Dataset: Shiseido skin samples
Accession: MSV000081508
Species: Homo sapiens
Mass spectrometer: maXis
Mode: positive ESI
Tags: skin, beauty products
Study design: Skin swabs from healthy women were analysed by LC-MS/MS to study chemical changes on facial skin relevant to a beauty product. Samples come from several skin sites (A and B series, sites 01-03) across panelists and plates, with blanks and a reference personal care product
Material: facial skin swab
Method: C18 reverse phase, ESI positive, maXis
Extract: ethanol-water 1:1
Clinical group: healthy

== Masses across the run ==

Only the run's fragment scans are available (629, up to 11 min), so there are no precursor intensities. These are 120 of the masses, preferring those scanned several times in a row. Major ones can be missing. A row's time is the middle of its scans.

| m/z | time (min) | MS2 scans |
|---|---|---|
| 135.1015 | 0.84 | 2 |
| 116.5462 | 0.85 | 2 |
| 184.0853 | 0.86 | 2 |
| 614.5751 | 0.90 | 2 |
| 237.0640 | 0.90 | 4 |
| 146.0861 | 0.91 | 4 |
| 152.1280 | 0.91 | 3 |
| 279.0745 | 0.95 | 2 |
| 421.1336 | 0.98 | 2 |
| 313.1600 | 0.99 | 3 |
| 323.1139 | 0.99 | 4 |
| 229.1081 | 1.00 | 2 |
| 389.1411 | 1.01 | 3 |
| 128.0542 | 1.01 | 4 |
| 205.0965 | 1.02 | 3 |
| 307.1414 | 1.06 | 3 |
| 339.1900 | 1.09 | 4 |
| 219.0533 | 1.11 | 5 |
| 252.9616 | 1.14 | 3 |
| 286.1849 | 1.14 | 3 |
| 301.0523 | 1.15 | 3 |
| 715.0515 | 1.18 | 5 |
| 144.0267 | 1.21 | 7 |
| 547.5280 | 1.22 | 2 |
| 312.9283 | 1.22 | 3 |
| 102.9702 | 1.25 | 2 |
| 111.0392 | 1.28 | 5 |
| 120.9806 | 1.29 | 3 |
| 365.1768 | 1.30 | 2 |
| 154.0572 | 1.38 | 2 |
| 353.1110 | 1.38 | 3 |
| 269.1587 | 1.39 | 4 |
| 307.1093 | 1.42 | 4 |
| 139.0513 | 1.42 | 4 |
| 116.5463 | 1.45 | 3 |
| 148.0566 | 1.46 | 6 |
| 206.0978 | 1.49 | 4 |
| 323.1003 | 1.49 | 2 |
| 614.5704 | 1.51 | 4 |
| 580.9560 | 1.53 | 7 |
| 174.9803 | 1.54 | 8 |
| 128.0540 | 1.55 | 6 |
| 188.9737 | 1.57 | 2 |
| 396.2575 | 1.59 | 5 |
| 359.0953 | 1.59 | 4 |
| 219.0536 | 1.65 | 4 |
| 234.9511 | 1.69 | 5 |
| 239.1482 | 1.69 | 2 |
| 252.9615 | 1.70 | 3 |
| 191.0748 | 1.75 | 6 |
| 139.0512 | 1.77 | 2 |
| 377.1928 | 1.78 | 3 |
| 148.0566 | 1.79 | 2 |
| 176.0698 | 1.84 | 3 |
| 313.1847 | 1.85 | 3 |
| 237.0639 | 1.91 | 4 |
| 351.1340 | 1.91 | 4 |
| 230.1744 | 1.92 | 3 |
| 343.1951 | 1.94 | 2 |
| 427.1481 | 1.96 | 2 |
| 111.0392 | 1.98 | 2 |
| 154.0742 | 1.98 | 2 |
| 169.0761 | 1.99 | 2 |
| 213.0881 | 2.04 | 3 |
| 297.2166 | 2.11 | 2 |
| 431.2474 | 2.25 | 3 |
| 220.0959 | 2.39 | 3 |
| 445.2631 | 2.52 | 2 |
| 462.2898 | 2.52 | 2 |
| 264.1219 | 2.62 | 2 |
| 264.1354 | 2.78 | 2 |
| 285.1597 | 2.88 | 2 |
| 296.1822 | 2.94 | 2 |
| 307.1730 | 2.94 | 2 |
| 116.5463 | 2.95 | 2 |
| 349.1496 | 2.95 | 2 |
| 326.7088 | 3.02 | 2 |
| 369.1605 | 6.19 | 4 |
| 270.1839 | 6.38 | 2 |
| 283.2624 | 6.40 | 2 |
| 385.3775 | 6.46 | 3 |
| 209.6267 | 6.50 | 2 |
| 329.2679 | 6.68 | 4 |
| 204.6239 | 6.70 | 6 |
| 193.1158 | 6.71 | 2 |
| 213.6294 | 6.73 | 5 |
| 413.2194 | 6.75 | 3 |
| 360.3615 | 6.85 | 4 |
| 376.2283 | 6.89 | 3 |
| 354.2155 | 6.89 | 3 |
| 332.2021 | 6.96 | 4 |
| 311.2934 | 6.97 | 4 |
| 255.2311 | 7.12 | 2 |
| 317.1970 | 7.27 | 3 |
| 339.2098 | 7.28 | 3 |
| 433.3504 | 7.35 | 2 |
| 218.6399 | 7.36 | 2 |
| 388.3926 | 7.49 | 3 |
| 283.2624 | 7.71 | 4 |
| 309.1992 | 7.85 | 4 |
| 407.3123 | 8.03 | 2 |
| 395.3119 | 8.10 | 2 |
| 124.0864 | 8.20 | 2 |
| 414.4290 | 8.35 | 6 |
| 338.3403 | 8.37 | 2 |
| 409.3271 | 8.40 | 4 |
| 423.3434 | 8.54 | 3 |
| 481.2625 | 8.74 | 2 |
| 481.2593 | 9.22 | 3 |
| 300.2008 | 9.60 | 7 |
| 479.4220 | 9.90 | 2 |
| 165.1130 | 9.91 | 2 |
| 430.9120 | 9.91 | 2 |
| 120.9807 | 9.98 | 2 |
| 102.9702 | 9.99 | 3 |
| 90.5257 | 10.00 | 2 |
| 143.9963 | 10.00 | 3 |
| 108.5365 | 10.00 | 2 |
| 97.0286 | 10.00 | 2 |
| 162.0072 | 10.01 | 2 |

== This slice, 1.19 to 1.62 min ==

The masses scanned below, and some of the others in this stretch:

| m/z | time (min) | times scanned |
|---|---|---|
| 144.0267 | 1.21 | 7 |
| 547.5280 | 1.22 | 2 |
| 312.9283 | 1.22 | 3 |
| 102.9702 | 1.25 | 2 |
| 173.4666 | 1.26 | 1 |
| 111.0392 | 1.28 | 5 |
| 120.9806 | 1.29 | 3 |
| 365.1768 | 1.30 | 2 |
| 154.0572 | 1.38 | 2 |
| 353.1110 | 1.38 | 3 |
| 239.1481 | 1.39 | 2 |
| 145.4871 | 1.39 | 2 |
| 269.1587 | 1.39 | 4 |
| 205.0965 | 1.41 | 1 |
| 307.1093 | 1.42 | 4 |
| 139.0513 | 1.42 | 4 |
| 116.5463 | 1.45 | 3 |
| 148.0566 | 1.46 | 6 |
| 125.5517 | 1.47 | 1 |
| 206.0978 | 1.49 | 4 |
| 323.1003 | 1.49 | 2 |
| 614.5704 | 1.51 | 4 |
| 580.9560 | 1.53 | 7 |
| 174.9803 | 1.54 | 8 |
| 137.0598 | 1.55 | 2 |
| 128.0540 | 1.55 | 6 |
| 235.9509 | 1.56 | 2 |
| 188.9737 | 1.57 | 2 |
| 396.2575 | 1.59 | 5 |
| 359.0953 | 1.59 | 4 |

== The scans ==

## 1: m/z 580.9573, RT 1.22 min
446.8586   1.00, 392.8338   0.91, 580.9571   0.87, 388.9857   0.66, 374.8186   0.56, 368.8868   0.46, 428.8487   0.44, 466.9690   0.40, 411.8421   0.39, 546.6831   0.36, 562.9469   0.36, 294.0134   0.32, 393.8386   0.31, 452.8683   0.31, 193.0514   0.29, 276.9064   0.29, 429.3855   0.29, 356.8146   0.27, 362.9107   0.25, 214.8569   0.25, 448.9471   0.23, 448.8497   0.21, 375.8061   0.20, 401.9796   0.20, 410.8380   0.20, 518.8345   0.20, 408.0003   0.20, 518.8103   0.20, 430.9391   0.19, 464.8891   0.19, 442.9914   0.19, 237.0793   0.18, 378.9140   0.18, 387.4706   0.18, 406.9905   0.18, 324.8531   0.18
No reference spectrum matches. No formula scored well. Losses from the precursor: H2O to 562.9469.

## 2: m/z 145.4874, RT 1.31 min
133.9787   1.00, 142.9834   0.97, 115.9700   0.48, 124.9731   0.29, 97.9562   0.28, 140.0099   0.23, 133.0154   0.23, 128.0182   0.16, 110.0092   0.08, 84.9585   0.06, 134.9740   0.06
Reads as inorganic or metal-containing ion. (p = 0.80)

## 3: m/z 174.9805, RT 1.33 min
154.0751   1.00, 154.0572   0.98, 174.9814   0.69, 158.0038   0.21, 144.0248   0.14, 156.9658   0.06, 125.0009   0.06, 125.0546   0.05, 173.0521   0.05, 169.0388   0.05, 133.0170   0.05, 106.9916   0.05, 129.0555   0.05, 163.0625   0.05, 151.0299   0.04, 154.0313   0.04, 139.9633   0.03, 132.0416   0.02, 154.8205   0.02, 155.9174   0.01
Reads as inorganic or metal-containing ion. This scan alone may not settle the call. (p = 0.70)

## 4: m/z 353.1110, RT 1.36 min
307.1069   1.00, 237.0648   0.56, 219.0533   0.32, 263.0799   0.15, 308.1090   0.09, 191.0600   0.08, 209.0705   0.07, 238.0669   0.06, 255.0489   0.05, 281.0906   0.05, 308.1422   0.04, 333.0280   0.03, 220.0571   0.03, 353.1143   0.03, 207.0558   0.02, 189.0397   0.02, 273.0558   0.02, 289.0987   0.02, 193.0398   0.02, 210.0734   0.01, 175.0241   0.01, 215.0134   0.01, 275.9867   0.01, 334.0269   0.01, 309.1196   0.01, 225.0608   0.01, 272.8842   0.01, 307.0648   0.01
Best ion formula, uncertain: C19H17N2O5+. This scan alone may not settle the call. (p = 0.72)

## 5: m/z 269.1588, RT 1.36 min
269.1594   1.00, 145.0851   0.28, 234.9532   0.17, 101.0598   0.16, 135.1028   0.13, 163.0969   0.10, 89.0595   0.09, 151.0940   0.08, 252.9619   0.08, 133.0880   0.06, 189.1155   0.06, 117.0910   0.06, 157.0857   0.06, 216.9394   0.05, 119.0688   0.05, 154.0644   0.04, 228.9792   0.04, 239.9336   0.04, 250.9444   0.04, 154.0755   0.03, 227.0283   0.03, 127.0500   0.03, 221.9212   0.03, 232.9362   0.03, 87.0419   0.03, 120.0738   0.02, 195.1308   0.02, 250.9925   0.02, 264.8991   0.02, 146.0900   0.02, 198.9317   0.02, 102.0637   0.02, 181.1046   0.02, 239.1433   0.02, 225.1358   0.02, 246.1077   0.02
C11H25O7+; most likely C11H24O7 as [M+H]+. No structure assigned. This scan alone may not settle the call. (p = 0.79).
Chance of each structure for C11H24O7 [M+H]+: OCCOCCOCCOCOCCOCCO (0.08); 1,3-bis[2-(2-hydroxyethoxy)ethoxy]propan-2-ol, OCCOCCOCC(O)COCCOCCO (0.06); OCCOCCOCCOCC(CO)(CO)CO (0.04); OCCOCCOCCOCCOCC(O)CO (0.03); not listed (0.79)

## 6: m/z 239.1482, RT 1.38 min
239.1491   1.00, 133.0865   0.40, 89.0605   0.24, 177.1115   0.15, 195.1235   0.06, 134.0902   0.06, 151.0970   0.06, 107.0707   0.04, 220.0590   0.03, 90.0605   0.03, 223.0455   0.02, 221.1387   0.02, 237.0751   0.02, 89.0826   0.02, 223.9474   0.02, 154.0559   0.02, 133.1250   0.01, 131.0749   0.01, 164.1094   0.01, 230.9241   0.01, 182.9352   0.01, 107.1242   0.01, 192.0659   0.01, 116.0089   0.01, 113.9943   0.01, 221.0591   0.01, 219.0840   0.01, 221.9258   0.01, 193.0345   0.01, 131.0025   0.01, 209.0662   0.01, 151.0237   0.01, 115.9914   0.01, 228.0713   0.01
Likely pentaethylene glycol, OCCOCCOCCOCCOCCO (C10H22O6, [M+H]+). (p = 0.85). Likely class: Organooxygen compounds.
Chance of each structure for C10H22O6 [M+H]+: pentaethylene glycol, OCCOCCOCCOCCOCCO (0.85); not listed (0.15)

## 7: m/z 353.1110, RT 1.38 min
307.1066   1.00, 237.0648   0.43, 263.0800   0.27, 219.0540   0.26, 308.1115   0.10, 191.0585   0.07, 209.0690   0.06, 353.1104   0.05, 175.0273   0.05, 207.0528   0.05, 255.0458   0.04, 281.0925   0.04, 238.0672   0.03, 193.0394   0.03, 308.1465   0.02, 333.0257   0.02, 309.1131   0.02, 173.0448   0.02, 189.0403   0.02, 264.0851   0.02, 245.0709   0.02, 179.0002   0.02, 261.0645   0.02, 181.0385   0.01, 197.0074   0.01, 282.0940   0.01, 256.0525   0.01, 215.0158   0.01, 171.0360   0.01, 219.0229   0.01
Best ion formula, uncertain: C19H17N2O5+. This scan alone may not settle the call. (p = 0.72)

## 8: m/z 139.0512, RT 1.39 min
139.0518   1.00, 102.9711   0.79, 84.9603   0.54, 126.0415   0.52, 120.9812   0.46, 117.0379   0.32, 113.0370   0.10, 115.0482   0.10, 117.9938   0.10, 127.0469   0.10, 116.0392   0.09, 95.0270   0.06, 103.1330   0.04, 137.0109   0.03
Best ion formula, uncertain: C6H7N2O2+. Possibly formed in the source.

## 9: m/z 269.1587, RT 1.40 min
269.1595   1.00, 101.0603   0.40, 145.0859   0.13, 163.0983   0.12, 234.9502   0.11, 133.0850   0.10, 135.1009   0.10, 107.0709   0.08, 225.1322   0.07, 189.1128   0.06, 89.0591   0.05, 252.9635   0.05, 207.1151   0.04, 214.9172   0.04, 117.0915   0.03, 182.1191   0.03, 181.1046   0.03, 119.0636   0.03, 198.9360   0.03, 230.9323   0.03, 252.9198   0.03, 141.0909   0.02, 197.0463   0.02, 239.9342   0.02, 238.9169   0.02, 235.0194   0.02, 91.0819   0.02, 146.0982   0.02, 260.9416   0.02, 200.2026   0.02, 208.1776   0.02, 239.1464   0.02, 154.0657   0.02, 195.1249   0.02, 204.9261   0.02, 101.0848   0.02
C11H25O7+; most likely C11H24O7 as [M+H]+. No structure assigned. (p = 0.89). Likely class: Glycerolipids. This scan alone may not settle the call.
Chance of each structure for C11H24O7 [M+H]+: 1,3-bis[2-(2-hydroxyethoxy)ethoxy]propan-2-ol, OCCOCCOCC(O)COCCOCCO (0.12); OCCOCCOCCOCC(O)COCCO (in silico) (0.07); OCCOCCOCCOCCOCC(O)CO (0.06); 2-[2-[1,3-bis(2-hydroxyethoxy)propan-2-yloxy]ethoxy]ethanol, OCCOCCOC(COCCO)COCCO (0.03); not listed (0.72)

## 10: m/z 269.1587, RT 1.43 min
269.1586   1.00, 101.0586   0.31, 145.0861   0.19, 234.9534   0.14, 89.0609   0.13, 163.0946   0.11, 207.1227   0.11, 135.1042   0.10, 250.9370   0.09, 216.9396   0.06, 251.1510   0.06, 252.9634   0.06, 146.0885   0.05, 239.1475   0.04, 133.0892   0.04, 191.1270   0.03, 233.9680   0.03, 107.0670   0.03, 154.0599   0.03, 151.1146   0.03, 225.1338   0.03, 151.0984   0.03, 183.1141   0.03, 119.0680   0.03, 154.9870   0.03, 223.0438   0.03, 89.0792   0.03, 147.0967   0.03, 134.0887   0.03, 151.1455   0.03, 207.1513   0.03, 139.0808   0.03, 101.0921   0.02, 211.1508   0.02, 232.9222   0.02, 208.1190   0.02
C11H25O7+; most likely C11H24O7 as [M+H]+. No structure assigned. (p = 0.88). Likely class: Glycerolipids. This scan alone may not settle the call.
Chance of each structure for C11H24O7 [M+H]+: 1,3-bis[2-(2-hydroxyethoxy)ethoxy]propan-2-ol, OCCOCCOCC(O)COCCOCCO (0.12); OCCOCCOCCOCC(O)COCCO (in silico) (0.07); OCCOCCOCCOCCOCC(O)CO (0.06); 2-[2-[1,3-bis(2-hydroxyethoxy)propan-2-yloxy]ethoxy]ethanol, OCCOCCOC(COCCO)COCCO (0.03); not listed (0.72)

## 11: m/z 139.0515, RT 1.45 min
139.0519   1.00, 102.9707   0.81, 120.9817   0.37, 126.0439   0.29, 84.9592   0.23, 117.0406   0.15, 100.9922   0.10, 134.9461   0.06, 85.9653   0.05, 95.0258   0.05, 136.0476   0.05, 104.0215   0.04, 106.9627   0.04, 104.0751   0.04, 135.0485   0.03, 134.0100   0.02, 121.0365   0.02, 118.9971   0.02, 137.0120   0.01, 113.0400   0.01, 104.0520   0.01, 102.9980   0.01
Best ion formula, uncertain: C6H7N2O2+. Possibly formed in the source.

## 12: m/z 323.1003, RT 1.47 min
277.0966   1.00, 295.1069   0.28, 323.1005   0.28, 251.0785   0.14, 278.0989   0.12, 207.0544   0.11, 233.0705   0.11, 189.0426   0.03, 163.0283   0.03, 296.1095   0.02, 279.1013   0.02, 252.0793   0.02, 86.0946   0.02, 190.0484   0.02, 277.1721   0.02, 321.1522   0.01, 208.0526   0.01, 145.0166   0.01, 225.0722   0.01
Best ion formula, uncertain: C18H15N2O4+. This scan alone may not settle the call. (p = 0.69)

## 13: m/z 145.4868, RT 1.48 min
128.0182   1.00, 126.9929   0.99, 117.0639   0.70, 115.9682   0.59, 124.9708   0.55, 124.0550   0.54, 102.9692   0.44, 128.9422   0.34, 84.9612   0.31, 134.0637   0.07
Reads as inorganic or metal-containing ion. This scan alone may not settle the call. (p = 0.54)

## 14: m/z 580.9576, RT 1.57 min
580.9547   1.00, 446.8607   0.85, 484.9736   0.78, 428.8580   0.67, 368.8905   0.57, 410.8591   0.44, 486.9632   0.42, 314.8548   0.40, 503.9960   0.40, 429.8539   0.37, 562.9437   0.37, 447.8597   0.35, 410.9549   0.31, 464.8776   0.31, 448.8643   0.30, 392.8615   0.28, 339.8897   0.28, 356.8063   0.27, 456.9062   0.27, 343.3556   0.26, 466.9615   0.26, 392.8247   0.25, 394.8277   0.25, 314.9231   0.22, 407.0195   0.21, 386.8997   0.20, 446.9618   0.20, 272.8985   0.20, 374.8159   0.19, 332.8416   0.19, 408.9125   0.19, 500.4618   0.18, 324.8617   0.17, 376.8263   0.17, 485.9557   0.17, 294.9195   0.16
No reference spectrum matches. No formula scored well. Losses from the precursor: H2O to 562.9437.

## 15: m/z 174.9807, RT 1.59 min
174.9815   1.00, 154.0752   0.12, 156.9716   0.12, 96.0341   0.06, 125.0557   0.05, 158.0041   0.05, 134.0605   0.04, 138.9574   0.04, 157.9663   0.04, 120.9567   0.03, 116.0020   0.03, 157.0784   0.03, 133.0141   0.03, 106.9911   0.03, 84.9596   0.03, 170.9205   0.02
Reads as inorganic or metal-containing ion. This scan alone may not settle the call. (p = 0.76)

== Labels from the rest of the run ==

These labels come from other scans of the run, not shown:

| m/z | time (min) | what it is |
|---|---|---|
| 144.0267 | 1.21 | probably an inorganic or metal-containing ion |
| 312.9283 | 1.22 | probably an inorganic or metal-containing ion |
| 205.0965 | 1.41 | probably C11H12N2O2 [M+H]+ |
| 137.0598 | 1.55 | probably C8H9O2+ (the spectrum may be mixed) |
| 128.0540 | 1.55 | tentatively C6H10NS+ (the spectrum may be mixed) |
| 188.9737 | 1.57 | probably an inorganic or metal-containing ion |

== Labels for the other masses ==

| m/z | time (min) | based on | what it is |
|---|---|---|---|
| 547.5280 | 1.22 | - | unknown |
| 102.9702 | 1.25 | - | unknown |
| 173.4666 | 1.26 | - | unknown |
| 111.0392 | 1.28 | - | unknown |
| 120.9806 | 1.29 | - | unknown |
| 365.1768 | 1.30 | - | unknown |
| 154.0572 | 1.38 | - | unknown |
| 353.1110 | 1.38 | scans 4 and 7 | tentatively C19H17N2O5+ |
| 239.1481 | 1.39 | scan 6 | likely pentaethylene glycol, C10H22O6 [M+H]+, usually a lab contaminant |
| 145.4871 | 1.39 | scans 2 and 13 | probably an inorganic or metal-containing ion |
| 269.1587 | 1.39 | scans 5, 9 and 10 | probably C11H24O7 [M+H]+ |
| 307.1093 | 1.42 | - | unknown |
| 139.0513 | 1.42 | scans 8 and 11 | tentatively C6H7N2O2+ |
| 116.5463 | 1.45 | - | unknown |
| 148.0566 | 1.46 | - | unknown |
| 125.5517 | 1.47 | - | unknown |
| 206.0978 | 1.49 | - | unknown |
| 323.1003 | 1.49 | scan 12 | tentatively C18H15N2O4+ |
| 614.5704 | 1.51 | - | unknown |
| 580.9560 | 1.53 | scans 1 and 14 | unknown |
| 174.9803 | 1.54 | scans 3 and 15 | probably an inorganic or metal-containing ion |
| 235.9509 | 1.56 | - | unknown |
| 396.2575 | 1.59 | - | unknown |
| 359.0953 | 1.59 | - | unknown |